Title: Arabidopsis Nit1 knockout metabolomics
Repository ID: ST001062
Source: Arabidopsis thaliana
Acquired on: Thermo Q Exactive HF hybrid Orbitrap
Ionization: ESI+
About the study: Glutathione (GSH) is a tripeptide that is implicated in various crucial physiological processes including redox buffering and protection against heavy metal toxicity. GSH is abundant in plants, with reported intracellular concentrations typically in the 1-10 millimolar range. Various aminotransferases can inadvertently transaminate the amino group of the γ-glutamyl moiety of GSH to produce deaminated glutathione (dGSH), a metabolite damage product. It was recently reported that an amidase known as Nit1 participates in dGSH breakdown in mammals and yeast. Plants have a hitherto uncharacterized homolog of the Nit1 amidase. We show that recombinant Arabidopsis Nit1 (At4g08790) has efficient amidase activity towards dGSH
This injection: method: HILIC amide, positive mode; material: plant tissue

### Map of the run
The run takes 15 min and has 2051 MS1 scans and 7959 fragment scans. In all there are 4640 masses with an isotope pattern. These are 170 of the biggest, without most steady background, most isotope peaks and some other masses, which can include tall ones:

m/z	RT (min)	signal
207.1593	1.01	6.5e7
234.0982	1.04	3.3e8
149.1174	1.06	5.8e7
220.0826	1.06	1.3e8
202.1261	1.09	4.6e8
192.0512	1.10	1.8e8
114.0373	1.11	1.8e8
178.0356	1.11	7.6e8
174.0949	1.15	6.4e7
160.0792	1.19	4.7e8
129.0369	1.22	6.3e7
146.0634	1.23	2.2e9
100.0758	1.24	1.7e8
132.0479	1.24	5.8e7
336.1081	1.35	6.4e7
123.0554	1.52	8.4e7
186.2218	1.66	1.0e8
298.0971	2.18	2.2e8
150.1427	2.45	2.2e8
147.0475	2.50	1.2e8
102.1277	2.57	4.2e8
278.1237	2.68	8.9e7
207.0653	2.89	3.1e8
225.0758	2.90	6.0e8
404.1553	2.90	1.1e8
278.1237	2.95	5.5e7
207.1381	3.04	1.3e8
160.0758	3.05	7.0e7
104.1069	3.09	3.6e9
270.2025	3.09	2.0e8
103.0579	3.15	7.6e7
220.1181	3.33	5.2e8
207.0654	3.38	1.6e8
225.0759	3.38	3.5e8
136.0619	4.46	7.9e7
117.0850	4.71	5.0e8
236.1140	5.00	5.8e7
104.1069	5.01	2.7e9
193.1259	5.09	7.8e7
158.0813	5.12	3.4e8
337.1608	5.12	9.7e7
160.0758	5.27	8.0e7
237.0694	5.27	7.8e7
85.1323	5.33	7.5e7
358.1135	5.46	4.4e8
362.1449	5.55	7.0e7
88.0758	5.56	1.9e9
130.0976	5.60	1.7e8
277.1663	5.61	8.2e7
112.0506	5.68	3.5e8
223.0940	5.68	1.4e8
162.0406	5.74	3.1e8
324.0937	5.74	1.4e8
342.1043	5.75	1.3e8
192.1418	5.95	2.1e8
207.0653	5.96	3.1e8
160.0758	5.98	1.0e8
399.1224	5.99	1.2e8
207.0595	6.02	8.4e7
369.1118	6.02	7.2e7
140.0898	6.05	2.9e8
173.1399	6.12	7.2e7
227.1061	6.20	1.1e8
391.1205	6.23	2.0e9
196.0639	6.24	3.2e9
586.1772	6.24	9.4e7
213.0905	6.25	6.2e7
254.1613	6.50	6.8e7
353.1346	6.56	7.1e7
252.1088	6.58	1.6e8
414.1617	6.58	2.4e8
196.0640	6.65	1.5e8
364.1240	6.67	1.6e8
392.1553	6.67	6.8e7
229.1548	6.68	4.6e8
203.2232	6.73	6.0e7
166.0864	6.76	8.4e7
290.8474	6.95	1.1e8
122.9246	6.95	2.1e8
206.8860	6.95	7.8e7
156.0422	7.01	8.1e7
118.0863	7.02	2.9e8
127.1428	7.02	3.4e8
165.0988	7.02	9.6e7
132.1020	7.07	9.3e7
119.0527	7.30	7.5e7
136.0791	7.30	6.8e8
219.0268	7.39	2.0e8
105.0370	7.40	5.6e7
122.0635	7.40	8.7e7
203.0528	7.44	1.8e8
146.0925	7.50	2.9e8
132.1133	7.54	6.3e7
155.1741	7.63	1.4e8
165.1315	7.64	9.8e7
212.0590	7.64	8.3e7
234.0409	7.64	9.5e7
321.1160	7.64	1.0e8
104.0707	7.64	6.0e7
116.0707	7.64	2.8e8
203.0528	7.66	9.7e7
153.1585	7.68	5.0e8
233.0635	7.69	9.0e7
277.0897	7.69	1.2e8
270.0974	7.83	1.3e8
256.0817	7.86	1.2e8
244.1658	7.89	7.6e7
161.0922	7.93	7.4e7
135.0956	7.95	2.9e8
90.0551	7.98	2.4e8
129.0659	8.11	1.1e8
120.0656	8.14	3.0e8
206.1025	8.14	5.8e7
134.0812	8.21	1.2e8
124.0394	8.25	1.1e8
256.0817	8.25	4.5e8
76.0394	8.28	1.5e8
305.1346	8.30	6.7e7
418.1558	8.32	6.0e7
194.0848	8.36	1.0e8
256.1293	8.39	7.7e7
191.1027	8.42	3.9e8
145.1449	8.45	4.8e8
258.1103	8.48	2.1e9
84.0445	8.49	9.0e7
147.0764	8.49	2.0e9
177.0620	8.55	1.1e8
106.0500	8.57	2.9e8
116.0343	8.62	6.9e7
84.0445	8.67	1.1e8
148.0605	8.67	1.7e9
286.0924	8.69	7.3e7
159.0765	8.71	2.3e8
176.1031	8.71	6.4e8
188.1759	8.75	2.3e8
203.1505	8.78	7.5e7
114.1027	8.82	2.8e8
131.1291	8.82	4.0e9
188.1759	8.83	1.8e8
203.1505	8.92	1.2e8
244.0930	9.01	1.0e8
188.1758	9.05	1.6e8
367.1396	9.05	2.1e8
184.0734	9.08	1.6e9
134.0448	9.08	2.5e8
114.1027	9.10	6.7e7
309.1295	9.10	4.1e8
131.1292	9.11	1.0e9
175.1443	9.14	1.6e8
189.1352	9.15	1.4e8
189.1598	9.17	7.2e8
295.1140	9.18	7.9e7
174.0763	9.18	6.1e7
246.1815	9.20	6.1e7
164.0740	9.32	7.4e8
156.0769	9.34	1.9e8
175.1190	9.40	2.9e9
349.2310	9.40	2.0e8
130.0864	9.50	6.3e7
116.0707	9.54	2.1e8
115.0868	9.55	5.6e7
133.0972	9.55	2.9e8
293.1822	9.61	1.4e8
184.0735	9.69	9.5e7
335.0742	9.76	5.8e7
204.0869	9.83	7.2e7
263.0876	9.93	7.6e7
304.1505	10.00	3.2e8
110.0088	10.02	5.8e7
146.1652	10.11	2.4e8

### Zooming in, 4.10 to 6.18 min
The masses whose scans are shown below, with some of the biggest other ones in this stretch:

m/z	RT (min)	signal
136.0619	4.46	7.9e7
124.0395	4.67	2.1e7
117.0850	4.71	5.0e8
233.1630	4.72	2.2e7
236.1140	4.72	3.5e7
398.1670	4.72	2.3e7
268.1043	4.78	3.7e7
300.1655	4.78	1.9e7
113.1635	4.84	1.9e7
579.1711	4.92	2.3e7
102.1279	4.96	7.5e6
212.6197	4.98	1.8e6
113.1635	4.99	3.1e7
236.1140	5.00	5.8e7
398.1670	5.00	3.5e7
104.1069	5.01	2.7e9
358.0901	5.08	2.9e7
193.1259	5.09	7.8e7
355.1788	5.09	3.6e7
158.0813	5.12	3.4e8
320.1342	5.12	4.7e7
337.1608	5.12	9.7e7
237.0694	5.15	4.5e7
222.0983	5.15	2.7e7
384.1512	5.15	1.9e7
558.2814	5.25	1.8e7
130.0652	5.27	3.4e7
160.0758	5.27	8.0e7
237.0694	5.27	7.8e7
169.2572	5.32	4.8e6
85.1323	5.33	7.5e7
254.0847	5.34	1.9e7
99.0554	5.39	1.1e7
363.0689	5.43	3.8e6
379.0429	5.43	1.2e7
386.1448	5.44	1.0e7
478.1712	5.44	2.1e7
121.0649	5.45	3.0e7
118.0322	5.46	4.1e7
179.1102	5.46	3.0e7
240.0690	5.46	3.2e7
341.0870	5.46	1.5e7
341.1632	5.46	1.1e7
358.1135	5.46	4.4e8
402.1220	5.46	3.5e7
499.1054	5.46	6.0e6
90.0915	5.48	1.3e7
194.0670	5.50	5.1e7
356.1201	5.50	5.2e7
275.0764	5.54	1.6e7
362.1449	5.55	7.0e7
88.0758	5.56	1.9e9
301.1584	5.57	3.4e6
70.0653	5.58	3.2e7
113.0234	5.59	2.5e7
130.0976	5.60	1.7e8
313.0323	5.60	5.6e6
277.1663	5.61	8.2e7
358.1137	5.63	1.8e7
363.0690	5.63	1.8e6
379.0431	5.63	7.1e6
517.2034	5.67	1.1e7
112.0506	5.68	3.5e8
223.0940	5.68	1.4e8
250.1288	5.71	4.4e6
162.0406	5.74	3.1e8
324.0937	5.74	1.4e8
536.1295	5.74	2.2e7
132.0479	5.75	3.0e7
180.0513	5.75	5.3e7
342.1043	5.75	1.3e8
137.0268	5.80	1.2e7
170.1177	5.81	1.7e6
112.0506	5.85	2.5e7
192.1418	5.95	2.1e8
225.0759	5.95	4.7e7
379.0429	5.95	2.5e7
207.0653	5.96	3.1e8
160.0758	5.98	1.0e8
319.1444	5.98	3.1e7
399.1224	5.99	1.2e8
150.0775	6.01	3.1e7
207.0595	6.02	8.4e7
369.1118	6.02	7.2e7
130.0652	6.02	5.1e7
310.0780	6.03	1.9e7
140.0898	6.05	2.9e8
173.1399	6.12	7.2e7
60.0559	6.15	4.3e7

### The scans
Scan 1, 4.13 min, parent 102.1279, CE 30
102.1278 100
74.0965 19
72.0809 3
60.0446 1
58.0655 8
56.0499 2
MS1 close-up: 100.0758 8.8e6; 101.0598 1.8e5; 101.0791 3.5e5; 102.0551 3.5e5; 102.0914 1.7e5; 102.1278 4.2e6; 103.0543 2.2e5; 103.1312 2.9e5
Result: Ion C6H16N+, likely [M+H]+ of C6H15N; structure open. Estimated probability 0.92. Likely class: Organonitrogen compounds.
Annotated peaks:
- m/z 102.1278 C6H16N+ (precursor)
- m/z 74.0965 C4H12N+ (loss of C2H4)
- m/z 72.0809 C4H10N+ (loss of C2H6)
- m/z 58.0655 C3H8N+ (loss of C3H8)
Ranked candidates for C6H15N [M+H]+:
- Triethylamine, CCN(CC)CC, p=0.45
- not listed, p=0.55

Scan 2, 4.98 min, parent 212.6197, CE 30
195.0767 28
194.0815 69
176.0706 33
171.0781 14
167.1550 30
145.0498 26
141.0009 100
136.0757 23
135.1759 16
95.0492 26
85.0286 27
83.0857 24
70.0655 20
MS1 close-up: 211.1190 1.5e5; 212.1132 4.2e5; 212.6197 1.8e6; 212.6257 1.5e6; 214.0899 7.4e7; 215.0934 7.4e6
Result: No formula scored well. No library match.

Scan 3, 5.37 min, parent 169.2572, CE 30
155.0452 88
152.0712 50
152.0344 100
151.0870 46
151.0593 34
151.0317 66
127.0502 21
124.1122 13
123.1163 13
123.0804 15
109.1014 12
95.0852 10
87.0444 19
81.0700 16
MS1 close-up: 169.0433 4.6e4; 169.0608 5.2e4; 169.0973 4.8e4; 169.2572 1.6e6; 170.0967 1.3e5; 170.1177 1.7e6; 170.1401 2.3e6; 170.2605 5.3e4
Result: No formula scored well. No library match.

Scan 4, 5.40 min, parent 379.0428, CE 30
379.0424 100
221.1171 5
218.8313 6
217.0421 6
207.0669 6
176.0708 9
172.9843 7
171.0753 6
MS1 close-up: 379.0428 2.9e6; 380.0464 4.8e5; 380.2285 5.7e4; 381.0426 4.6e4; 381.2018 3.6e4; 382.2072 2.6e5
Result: Ion formula C15H16KO9+; adduct and structure open. Another ion of the same compound would help confirm this.

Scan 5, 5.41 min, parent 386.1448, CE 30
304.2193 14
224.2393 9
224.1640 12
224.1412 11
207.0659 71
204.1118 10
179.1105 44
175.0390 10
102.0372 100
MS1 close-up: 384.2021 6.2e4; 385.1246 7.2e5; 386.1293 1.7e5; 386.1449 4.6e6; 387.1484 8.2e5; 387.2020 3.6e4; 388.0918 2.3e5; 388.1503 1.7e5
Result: Ion formula C17H24NO9+; adduct and structure open. This scan alone may not settle the call. Much of the strong signal is not assigned to this ion.

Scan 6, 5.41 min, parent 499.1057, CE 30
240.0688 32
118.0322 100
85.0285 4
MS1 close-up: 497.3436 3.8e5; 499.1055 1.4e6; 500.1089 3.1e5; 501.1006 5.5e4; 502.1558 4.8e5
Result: Tentatively Glucomalcomiin, O=C(OCCCC(=NOS(=O)(=O)O)SC1OC(CO)C(O)C(O)C1O)c1ccccc1 (C17H23NO11S2, [M+NH4]+). Estimated probability 0.64.
Annotated peaks:
- m/z 240.0688 C11H14NO3S+
- m/z 118.0322 C4H8NOS+
Ranked candidates for C17H23NO11S2 [M+NH4]+:
- Glucomalcomiin, O=C(OCCCC(=NOS(=O)(=O)O)SC1OC(CO)C(O)C(O)C1O)c1ccccc1, p=0.64
- O=C(OCCCC(SC1OC(CO)C(O)C(O)C1O)=[N+]([O-])S(=O)(=O)O)c1ccccc1, p=0.05
- 2-Benzoyloxy-1-methylethyl glucosinolate, CC(COC(=O)c1ccccc1)C(=NOS(=O)(=O)O)SC1OC(CO)C(O)C(O)C1O, p=0.04
- O=C(OCCCC(=NOS(=O)(=O)O)SC1OC(O)C(O)C(O)C1CO)c1ccccc1, p=0.04
- not listed, p=0.23

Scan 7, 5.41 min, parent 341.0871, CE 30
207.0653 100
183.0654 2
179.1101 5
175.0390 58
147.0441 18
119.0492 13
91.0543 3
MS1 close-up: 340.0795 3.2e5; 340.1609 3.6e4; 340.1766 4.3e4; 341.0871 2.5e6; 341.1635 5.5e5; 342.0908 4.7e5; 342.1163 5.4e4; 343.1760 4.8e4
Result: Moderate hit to Sinapoyl malate, COc1cc(C=CC(=O)OC(CC(=O)O)C(=O)O)cc(OC)c1O; C15H16O9 as [M+H]+. The formula is firmer than the structure.
Annotated peaks:
- m/z 207.0653 C11H11O4+
- m/z 175.0390 C10H7O3+
- m/z 147.0441 C9H7O2+
- m/z 119.0492 C8H7O+
- m/z 91.0543 C7H7+

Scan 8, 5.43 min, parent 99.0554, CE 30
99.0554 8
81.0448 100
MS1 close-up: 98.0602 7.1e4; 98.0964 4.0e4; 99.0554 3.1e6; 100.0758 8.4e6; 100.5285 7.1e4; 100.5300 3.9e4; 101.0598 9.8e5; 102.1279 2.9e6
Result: [M+H]+ of C4H6N2O, probably 1H-imidazol-5-ylmethanol, OCc1cnc[nH]1. Estimated probability 0.71. Likely class: Azoles. This scan alone may not settle the call.
Annotated peaks:
- m/z 99.0554 C4H7N2O+ (precursor)
- m/z 81.0448 C4H5N2+ (loss of H2O)
Ranked candidates for C4H6N2O [M+H]+:
- 1H-imidazol-5-ylmethanol, OCc1cnc[nH]1, p=0.71
- 2H-imidazol-2-ylmethanol, OCC1N=CC=N1, p=0.05
- 4H-pyrazol-3-ylmethanol, OCC1=NN=CC1, p=0.04
- not listed, p=0.20

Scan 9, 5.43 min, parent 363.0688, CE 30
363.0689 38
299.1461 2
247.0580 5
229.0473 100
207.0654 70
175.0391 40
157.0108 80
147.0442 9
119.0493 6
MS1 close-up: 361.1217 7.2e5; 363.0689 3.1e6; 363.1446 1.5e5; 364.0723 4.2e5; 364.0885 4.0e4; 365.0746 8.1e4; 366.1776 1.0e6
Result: [M+Na]+ of C15H16O9, probably Sinapoyl malate, COc1cc(C=CC(=O)OC(CC(=O)O)C(=O)O)cc(OC)c1O. Estimated probability 0.83.
Annotated peaks:
- m/z 363.0689 C15H16NaO9+ (precursor)
- m/z 247.0580 C11H12NaO5+
- m/z 229.0473 C11H10NaO4+
- m/z 207.0654 C11H11O4+
- m/z 175.0391 C10H7O3+
- m/z 157.0108 C4H6NaO5+
- m/z 147.0442 C9H7O2+ coumaroyl acylium
- m/z 119.0493 C8H7O+
Ranked candidates for C15H16O9 [M+Na]+:
- Sinapoyl malate, COc1cc(C=CC(=O)OC(CC(=O)O)C(=O)O)cc(OC)c1O, p=0.83
- not listed, p=0.17

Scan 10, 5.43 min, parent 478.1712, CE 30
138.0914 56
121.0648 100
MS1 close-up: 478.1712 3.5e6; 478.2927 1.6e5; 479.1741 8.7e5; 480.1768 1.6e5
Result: Best ion formula, uncertain: C23H28NO10+. Estimated probability 0.58.
Annotated peaks:
- m/z 138.0914 C8H12NO+
- m/z 121.0648 C8H9O+

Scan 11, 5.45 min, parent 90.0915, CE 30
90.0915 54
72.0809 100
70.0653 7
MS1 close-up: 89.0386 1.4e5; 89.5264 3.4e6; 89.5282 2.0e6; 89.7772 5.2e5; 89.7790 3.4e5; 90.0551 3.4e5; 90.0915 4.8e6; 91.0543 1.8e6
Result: [M+H]+ of C4H11NO, probably Dimethylethanolamine, CN(C)CCO. Estimated probability 0.77.
Annotated peaks:
- m/z 90.0915 C4H12NO+ (precursor)
- m/z 72.0809 C4H10N+ (loss of H2O)
Ranked candidates for C4H11NO [M+H]+:
- Dimethylethanolamine, CN(C)CCO, p=0.77
- not listed, p=0.23

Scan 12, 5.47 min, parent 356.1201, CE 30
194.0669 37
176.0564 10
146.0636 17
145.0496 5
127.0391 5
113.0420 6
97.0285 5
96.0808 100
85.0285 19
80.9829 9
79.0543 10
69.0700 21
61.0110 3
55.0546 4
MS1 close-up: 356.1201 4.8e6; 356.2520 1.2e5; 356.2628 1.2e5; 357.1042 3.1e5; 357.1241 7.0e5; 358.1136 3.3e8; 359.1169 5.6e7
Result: [M+H]+ of C13H25NO6S2, probably 5-Methylthiopentyldesulfoglucosinolate, CSCCCCCC(=NO)SC1OC(CO)C(O)C(O)C1O. Estimated probability 0.70.
Annotated peaks:
- m/z 194.0669 C7H16NOS2+
- m/z 176.0564 C7H14NS2+
- m/z 146.0636 C6H12NOS+
- m/z 145.0496 C6H9O4+
- m/z 127.0391 C6H7O3+
- m/z 113.0420 C6H9S+
- m/z 97.0285 C5H5O2+
- m/z 96.0808 C6H10N+
- m/z 85.0285 C4H5O2+
- m/z 79.0543 C6H7+
- m/z 69.0700 C5H9+
- m/z 55.0546 C4H7+
Ranked candidates for C13H25NO6S2 [M+H]+:
- 5-Methylthiopentyldesulfoglucosinolate, CSCCCCCC(=NO)SC1OC(CO)C(O)C(O)C1O, p=0.70
- C[S+]([O-])CCCCCC(=N)SC1OC(CO)C(O)C(O)C1O, p=0.04
- not listed, p=0.26

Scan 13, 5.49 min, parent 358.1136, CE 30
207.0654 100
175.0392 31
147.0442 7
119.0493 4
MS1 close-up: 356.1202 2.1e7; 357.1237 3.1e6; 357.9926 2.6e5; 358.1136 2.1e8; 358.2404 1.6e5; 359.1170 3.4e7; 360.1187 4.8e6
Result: Comes out with scan 9, and together they fit one molecule, C15H16O9, as [M+Na]+ there and [M+NH4]+ here. Tentatively Sinapoyl malate, COc1cc(C=CC(=O)OC(CC(=O)O)C(=O)O)cc(OC)c1O (C15H16O9, [M+NH4]+). Estimated probability 0.55.
Annotated peaks:
- m/z 207.0654 C11H11O4+
- m/z 175.0392 C10H7O3+
- m/z 147.0442 C9H7O2+
Ranked candidates for C15H16O9 [M+NH4]+:
- Sinapoyl malate, COc1cc(C=CC(=O)OC(CC(=O)O)C(=O)O)cc(OC)c1O, p=0.55
- not listed, p=0.45

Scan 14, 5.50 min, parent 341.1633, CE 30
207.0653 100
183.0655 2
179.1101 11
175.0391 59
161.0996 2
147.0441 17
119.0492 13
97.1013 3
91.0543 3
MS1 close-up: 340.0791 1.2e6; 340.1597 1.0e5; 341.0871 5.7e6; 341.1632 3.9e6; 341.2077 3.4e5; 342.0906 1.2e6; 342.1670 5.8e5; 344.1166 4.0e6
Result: Ranked ion formulas (unconfirmed): C16H26N2O4P+, score 0.12. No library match. The spectrum may be mixed.

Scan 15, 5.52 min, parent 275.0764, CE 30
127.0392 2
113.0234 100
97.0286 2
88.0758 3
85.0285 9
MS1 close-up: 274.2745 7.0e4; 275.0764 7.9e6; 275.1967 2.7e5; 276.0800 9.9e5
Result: [M+H]+ of C11H14O8; a weak lead is Erigeroside, O=c1ccocc1OC1OC(CO)C(O)C(O)C1O or something close to it. Estimated probability 0.54.
Annotated peaks:
- m/z 113.0234 C5H5O3+
- m/z 85.0285 C4H5O2+

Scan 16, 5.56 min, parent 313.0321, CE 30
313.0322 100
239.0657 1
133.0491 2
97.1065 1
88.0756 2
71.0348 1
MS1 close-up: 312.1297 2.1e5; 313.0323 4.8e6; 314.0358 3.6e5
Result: Ion formula C11H14KO8+; adduct and structure open. Another ion of the same compound would help confirm this.

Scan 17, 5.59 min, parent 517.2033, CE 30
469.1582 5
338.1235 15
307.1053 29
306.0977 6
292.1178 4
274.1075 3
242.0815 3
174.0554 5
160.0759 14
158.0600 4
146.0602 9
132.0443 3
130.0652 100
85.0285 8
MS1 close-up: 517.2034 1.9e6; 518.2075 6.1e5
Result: [M+NH4]+ of C22H29NO12; a weak lead is O=C(O)Cc1cn(C2OC(CO)C(O)C(O)C2OC2OC(CO)C(O)C(O)C2O)c2ccccc12 or something close to it. Estimated probability 0.68.
Annotated peaks:
- m/z 338.1235 C16H20NO7+
- m/z 307.1053 C15H17NO6+•
- m/z 306.0977 C15H16NO6+
- m/z 174.0554 C10H8NO2+
- m/z 160.0759 C10H10NO+
- m/z 158.0600 C10H8NO+
- m/z 146.0602 C9H8NO+
- m/z 130.0652 C9H8N+
- m/z 85.0285 C4H5O2+

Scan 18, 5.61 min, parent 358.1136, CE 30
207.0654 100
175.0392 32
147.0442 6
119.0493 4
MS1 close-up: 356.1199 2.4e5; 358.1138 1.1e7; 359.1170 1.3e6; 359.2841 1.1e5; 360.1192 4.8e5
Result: Tentatively Sinapoyl malate, COc1cc(C=CC(=O)OC(CC(=O)O)C(=O)O)cc(OC)c1O (C15H16O9, [M+NH4]+). Estimated probability 0.55.
Annotated peaks:
- m/z 207.0654 C11H11O4+
- m/z 175.0392 C10H7O3+
- m/z 147.0442 C9H7O2+
Ranked candidates for C15H16O9 [M+NH4]+:
- Sinapoyl malate, COc1cc(C=CC(=O)OC(CC(=O)O)C(=O)O)cc(OC)c1O, p=0.55
- not listed, p=0.45

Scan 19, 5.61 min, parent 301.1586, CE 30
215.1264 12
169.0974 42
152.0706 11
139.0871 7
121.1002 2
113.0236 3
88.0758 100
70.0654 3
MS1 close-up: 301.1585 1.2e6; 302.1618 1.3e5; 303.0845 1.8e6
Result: Ranked ion formulas (unconfirmed): C14H25N2O3S+, score 0.65. Top candidate: [M+H]+ of C14H24N2O3S. If C14H25N2O3S+: assigned product ions: 169.0974 C8H13N2O2+, 152.0706 C8H10NO2+, 139.0871 C7H11N2O+, 88.0758 C4H10NO+. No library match.

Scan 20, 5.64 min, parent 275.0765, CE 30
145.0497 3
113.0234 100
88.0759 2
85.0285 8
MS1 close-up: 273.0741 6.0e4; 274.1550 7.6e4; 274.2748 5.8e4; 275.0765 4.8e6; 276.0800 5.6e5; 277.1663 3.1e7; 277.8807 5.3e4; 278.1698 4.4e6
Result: [M+H]+ of C11H14O8; a weak lead is Erigeroside, O=c1ccocc1OC1OC(CO)C(O)C(O)C1O or something close to it. Estimated probability 0.54.
Annotated peaks:
- m/z 113.0234 C5H5O3+
- m/z 85.0285 C4H5O2+

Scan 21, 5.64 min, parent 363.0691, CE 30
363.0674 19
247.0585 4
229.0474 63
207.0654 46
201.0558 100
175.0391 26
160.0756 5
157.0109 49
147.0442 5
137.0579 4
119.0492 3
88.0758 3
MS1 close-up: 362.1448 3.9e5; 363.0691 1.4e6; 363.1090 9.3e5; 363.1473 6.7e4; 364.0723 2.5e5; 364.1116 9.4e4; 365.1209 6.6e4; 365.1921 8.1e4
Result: Ion formula C15H16NaO9+; adduct and structure open. Estimated probability 1.00. Likely class: Cinnamic acids and derivatives.
Annotated peaks:
- m/z 363.0674 C15H16NaO9+ (precursor)
- m/z 247.0585 C11H12NaO5+
- m/z 229.0474 C11H10NaO4+
- m/z 207.0654 C11H11O4+
- m/z 175.0391 C10H7O3+
- m/z 157.0109 C4H6NaO5+
- m/z 147.0442 C9H7O2+

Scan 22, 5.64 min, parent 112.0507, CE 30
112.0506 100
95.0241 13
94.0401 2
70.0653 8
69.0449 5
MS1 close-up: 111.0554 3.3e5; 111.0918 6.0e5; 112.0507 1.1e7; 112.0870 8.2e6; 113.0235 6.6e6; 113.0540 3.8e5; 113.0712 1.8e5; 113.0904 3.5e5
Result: [M+H]+ of C4H5N3O, probably Cytosine, N=c1ccnc(O)[nH]1. Estimated probability 0.82.
Annotated peaks:
- m/z 112.0506 C4H6N3O+ (precursor)
- m/z 95.0241 C4H3N2O+ (loss of NH3)
- m/z 94.0401 C4H4N3+ (loss of H2O)
- m/z 69.0449 C3H5N2+ (loss of HNCO)
Ranked candidates for C4H5N3O [M+H]+:
- Cytosine, N=c1ccnc(O)[nH]1, p=0.82
- not listed, p=0.18

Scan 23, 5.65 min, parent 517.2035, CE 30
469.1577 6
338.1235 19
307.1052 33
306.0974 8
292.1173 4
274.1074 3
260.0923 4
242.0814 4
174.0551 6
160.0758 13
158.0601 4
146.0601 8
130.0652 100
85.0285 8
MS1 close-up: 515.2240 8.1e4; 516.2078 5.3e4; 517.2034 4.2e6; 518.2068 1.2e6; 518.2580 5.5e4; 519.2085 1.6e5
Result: [M+NH4]+ of C22H29NO12; a weak lead is O=C(O)Cc1cn(C2OC(CO)C(O)C(O)C2OC2OC(CO)C(O)C(O)C2O)c2ccccc12 or something close to it. Estimated probability 0.68.
Annotated peaks:
- m/z 338.1235 C16H20NO7+
- m/z 307.1052 C15H17NO6+•
- m/z 306.0974 C15H16NO6+
- m/z 174.0551 C10H8NO2+
- m/z 160.0758 C10H10NO+
- m/z 146.0601 C9H8NO+
- m/z 130.0652 C9H8N+
- m/z 85.0285 C4H5O2+

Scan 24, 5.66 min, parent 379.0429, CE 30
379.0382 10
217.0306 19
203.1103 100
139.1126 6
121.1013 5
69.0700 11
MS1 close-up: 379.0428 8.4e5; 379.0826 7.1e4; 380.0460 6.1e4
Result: Comes out with scan 18, and together they fit one molecule, C15H16O9, as [M+NH4]+ there and [M+K]+ here. That would make the ion C15H16KO9+.

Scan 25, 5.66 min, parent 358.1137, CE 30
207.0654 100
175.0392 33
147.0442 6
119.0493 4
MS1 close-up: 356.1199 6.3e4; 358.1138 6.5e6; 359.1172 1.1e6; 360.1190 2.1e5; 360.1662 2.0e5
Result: Tentatively Sinapoyl malate, COc1cc(C=CC(=O)OC(CC(=O)O)C(=O)O)cc(OC)c1O (C15H16O9, [M+NH4]+). Estimated probability 0.55.
Annotated peaks:
- m/z 207.0654 C11H11O4+
- m/z 175.0392 C10H7O3+
- m/z 147.0442 C9H7O2+
- m/z 119.0493 C8H7O+
Ranked candidates for C15H16O9 [M+NH4]+:
- Sinapoyl malate, COc1cc(C=CC(=O)OC(CC(=O)O)C(=O)O)cc(OC)c1O, p=0.55
- not listed, p=0.45

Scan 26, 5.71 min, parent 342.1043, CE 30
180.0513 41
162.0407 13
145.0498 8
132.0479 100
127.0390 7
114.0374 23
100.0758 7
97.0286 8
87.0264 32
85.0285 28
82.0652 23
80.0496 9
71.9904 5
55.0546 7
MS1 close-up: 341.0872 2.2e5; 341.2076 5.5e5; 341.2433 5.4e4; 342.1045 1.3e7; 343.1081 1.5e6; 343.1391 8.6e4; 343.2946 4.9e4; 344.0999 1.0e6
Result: Tentatively 4-(methylthio)butyldesulfoglucosinolate, CSCCCCC(=NO)SC1OC(CO)C(O)C(O)C1O (C12H23NO6S2, [M+H]+). Estimated probability 0.67.
Annotated peaks:
- m/z 180.0513 C6H14NOS2+
- m/z 162.0407 C6H12NS2+
- m/z 145.0498 C6H9O4+
- m/z 132.0479 C5H10NOS+
- m/z 127.0390 C6H7O3+
- m/z 114.0374 C5H8NS+
- m/z 100.0758 C5H10NO+
- m/z 97.0286 C5H5O2+
- m/z 87.0264 C4H7S+
- m/z 85.0285 C4H5O2+
- m/z 82.0652 C5H8N+
- m/z 80.0496 C5H6N+
- m/z 71.9904 C2H2NS+
- m/z 55.0546 C4H7+
Ranked candidates for C12H23NO6S2 [M+H]+:
- 4-(methylthio)butyldesulfoglucosinolate, CSCCCCC(=NO)SC1OC(CO)C(O)C(O)C1O, p=0.67
- not listed, p=0.33

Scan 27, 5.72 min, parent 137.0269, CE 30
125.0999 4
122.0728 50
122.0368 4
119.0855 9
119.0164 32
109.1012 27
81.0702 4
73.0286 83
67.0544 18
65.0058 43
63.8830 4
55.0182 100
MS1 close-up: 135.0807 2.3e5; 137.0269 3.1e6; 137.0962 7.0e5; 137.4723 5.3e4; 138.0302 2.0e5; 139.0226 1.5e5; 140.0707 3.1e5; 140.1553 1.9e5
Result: [M+H]+ of C4H8O3S, probably 3-methylsulfinylpropanoic acid, C[S+]([O-])CCC(=O)O. Estimated probability 0.71.
Annotated peaks:
- m/z 119.0164 C4H7O2S+ (loss of H2O)
- m/z 73.0286 C3H5O2+ (loss of CH4OS)
- m/z 65.0058 CH5OS+ (loss of C3H4O2)
- m/z 55.0182 C3H3O+
Ranked candidates for C4H8O3S [M+H]+:
- 3-methylsulfinylpropanoic acid, C[S+]([O-])CCC(=O)O, p=0.71
- not listed, p=0.29

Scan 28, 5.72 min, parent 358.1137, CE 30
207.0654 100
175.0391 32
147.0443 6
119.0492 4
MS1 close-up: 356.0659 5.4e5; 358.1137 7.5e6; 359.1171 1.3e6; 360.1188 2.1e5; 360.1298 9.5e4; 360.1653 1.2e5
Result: Tentatively Sinapoyl malate, COc1cc(C=CC(=O)OC(CC(=O)O)C(=O)O)cc(OC)c1O (C15H16O9, [M+NH4]+). Estimated probability 0.55.
Annotated peaks:
- m/z 207.0654 C11H11O4+
- m/z 175.0391 C10H7O3+
- m/z 147.0443 C9H7O2+
- m/z 119.0492 C8H7O+
Ranked candidates for C15H16O9 [M+NH4]+:
- Sinapoyl malate, COc1cc(C=CC(=O)OC(CC(=O)O)C(=O)O)cc(OC)c1O, p=0.55
- not listed, p=0.45

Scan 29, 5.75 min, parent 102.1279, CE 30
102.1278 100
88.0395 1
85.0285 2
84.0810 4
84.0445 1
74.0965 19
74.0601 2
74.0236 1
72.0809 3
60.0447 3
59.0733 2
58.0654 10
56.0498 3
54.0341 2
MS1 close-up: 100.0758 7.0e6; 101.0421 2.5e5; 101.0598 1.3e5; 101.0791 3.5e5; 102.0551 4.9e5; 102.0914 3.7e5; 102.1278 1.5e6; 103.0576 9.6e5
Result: Tentatively Triethylamine, CCN(CC)CC (C6H15N, [M+H]+). Estimated probability 0.52.
Annotated peaks:
- m/z 102.1278 C6H16N+ (precursor)
- m/z 74.0965 C4H12N+ (loss of C2H4)
- m/z 72.0809 C4H10N+ (loss of C2H6)
- m/z 58.0654 C3H8N+ (loss of C3H8)
Ranked candidates for C6H15N [M+H]+:
- Triethylamine, CCN(CC)CC, p=0.52
- not listed, p=0.48

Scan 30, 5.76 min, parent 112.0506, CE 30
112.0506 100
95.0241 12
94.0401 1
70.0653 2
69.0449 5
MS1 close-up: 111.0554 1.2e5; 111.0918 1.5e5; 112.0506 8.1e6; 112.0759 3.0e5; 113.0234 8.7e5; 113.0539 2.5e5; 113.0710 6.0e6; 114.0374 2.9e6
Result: [M+H]+ of C4H5N3O, probably Cytosine, N=c1ccnc(O)[nH]1. Estimated probability 0.88.
Annotated peaks:
- m/z 112.0506 C4H6N3O+ (precursor)
- m/z 95.0241 C4H3N2O+ (loss of NH3)
- m/z 94.0401 C4H4N3+ (loss of H2O)
- m/z 69.0449 C3H5N2+ (loss of HNCO)
Ranked candidates for C4H5N3O [M+H]+:
- Cytosine, N=c1ccnc(O)[nH]1, p=0.88
- not listed, p=0.12

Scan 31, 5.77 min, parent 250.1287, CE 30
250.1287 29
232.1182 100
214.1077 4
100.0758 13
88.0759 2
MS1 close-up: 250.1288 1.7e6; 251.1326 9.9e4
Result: Ion C10H20NO6+, likely [M+H]+ of C10H19NO6; structure open. This scan alone may not settle the call. Estimated probability 0.92.
Annotated peaks:
- m/z 250.1287 C10H20NO6+ (precursor)
- m/z 232.1182 C10H18NO5+ (loss of H2O)
- m/z 100.0758 C5H10NO+
Ranked candidates for C10H19NO6 [M+H]+:
- O=C(O)CCCCNCC1(O)OCC(O)C1O, p=0.20
- O=C(O)CCCCNCC(=O)C(O)C(O)CO (in silico), p=0.07
- not listed, p=0.73

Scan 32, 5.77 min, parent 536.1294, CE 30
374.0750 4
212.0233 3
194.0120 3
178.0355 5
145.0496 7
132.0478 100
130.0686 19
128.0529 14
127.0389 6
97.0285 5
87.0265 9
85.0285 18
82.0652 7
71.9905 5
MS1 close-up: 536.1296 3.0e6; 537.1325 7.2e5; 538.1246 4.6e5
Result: Ion C18H34NO11S3+, likely [M+H]+ of C18H33NO11S3; structure open. Estimated probability 0.73.
Annotated peaks:
- m/z 145.0496 C6H9O4+
- m/z 132.0478 C5H10NOS+
- m/z 130.0686 C6H12NS+
- m/z 128.0529 C6H10NS+
- m/z 127.0389 C6H7O3+
- m/z 97.0285 C5H5O2+
- m/z 87.0265 C4H7S+
- m/z 85.0285 C4H5O2+
- m/z 82.0652 C5H8N+
- m/z 71.9905 C2H2NS+

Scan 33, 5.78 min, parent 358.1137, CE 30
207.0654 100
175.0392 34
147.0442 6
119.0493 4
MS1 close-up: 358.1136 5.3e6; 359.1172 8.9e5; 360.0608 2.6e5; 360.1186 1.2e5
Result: Tentatively Sinapoyl malate, COc1cc(C=CC(=O)OC(CC(=O)O)C(=O)O)cc(OC)c1O (C15H16O9, [M+NH4]+). Estimated probability 0.55.
Annotated peaks:
- m/z 207.0654 C11H11O4+
- m/z 175.0392 C10H7O3+
- m/z 147.0442 C9H7O2+
- m/z 119.0493 C8H7O+
Ranked candidates for C15H16O9 [M+NH4]+:
- Sinapoyl malate, COc1cc(C=CC(=O)OC(CC(=O)O)C(=O)O)cc(OC)c1O, p=0.55
- not listed, p=0.45

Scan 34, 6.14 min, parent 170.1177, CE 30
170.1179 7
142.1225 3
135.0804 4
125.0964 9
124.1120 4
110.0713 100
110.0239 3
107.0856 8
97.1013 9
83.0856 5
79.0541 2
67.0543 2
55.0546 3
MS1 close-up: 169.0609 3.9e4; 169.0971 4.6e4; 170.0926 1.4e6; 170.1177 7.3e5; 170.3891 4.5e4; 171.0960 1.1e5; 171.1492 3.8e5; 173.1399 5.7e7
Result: Ion formula C9H16NO2+; adduct and structure open. The spectrum may be mixed.

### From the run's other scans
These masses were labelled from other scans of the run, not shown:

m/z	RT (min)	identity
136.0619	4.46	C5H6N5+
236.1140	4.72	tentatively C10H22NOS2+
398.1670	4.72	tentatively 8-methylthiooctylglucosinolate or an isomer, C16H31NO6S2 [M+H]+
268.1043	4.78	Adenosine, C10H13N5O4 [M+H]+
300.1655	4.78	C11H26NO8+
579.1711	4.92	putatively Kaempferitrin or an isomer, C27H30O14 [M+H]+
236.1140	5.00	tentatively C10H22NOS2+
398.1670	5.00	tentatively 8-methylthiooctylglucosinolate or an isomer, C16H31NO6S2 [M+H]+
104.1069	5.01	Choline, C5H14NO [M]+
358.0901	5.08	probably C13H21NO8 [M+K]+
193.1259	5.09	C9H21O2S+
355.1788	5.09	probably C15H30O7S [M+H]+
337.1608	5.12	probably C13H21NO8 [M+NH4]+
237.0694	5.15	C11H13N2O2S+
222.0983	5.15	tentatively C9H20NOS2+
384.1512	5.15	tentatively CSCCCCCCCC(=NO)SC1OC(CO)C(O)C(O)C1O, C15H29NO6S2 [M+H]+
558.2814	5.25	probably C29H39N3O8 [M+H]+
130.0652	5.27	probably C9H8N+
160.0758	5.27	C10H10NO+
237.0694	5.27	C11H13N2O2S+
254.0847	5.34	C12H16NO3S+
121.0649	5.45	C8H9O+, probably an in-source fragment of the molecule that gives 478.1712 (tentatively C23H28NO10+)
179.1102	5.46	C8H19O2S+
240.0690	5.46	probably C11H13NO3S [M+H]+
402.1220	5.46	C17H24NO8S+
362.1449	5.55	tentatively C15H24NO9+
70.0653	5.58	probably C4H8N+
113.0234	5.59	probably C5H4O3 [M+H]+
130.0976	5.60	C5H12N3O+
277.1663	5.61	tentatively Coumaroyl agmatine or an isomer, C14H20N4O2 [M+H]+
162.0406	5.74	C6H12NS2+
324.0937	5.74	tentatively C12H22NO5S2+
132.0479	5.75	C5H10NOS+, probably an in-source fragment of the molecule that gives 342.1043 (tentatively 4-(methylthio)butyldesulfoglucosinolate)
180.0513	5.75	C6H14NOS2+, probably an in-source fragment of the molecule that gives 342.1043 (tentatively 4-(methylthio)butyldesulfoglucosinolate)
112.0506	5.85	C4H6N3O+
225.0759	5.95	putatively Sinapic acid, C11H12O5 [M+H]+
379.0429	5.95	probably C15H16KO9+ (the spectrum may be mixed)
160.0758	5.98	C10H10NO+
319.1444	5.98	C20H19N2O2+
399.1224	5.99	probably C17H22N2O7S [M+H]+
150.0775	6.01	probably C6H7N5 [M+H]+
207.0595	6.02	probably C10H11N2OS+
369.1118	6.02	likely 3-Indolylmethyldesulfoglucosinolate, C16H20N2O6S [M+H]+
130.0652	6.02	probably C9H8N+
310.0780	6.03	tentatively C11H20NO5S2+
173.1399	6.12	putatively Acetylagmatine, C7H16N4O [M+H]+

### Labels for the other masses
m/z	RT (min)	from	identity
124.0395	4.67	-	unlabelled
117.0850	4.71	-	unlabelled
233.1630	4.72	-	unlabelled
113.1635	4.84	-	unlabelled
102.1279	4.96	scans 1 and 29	tentatively Triethylamine, C6H15N [M+H]+, usually a lab contaminant
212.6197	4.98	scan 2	unlabelled
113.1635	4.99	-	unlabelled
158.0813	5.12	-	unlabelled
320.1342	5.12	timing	probably [M+H]+ of the molecule that gives 337.1608 (C13H21NO8)
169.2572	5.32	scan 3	unlabelled
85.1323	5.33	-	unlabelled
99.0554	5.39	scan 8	likely 1H-imidazol-5-ylmethanol, C4H6N2O [M+H]+
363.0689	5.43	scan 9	likely Sinapoyl malate, C15H16O9 [M+Na]+
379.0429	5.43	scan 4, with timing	probably [M+K]+ of the molecule that gives 363.0689 (likely Sinapoyl malate)
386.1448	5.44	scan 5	probably C17H24NO9+ (the spectrum may be mixed)
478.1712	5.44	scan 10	tentatively C23H28NO10+
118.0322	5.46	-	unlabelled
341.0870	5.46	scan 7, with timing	probably [M+H]+ of the molecule that gives 363.0689 (likely Sinapoyl malate)
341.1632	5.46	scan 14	unlabelled
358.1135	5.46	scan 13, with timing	probably [M+NH4]+ of the molecule that gives 363.0689 (likely Sinapoyl malate)
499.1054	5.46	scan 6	tentatively Glucomalcomiin, C17H23NO11S2 [M+NH4]+
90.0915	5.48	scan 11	likely Dimethylethanolamine, C4H11NO [M+H]+
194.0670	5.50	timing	probably an in-source fragment of the molecule that gives 356.1201 (likely 5-Methylthiopentyldesulfoglucosinolate)
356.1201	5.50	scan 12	likely 5-Methylthiopentyldesulfoglucosinolate, C13H25NO6S2 [M+H]+
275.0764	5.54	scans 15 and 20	tentatively Erigeroside or an isomer, C11H14O8 [M+H]+
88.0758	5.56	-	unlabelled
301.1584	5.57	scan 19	unlabelled
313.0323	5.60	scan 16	probably C11H14KO8+
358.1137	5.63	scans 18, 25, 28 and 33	tentatively Sinapoyl malate, C15H16O9 [M+NH4]+
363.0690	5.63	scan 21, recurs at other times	C15H16NaO9+ (perhaps background, or a peak's tail)
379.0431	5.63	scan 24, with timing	probably [M+K]+ of the molecule that gives 358.1137 (tentatively Sinapoyl malate)
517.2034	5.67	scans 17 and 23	tentatively O=C(O)Cc1cn(C2OC(CO)C(O)C(O)C2OC2OC(CO)C(O)C(O)C2O)c2ccccc12 or an isomer, C22H29NO12 [M+NH4]+
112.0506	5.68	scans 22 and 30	likely Cytosine, C4H5N3O [M+H]+
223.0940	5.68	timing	probably [2M+H]+ of the molecule that gives 112.0506 (likely Cytosine)
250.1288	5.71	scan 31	probably C10H19NO6 [M+H]+
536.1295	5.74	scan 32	probably C18H33NO11S3 [M+H]+
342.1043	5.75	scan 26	tentatively 4-(methylthio)butyldesulfoglucosinolate, C12H23NO6S2 [M+H]+
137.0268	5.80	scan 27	likely 3-methylsulfinylpropanoic acid, C4H8O3S [M+H]+
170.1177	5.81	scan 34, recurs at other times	probably C9H16NO2+ (the spectrum may be mixed) (perhaps background, or a peak's tail)
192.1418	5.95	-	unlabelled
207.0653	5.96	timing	probably [M+H-H2O]+ of the molecule that gives 225.0759 (putatively Sinapic acid)
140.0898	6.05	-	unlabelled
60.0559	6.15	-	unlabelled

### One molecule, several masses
- At 5.12 min, 2 masses probably come from one molecule, C13H21NO8: 337.1608 [M+NH4]+ and 320.1342 [M+H]+.
- At 5.43 min, 4 masses probably come from one molecule, likely Sinapoyl malate (C15H16O9): 363.0689 [M+Na]+, 341.0870 [M+H]+, 358.1135 [M+NH4]+ and 379.0429 [M+K]+.
- At 5.50 min, 2 masses probably come from one molecule, likely 5-Methylthiopentyldesulfoglucosinolate (C13H25NO6S2): 356.1201 [M+H]+ and 194.0670 fragment.
- At 5.63 min, 2 masses probably come from one molecule, tentatively Sinapoyl malate (C15H16O9): 358.1137 [M+NH4]+ and 379.0431 [M+K]+.
- At 5.68 min, 2 masses probably come from one molecule, likely Cytosine (C4H5N3O): 112.0506 [M+H]+ and 223.0940 [2M+H]+.
- At 5.75 min, 3 masses probably come from one molecule, tentatively 4-(methylthio)butyldesulfoglucosinolate (C12H23NO6S2): 342.1043 [M+H]+, 132.0479 fragment and 180.0513 fragment.
- At 5.95 min, 2 masses probably come from one molecule, putatively Sinapic acid (C11H12O5): 225.0759 [M+H]+ and 207.0653 [M+H-H2O]+.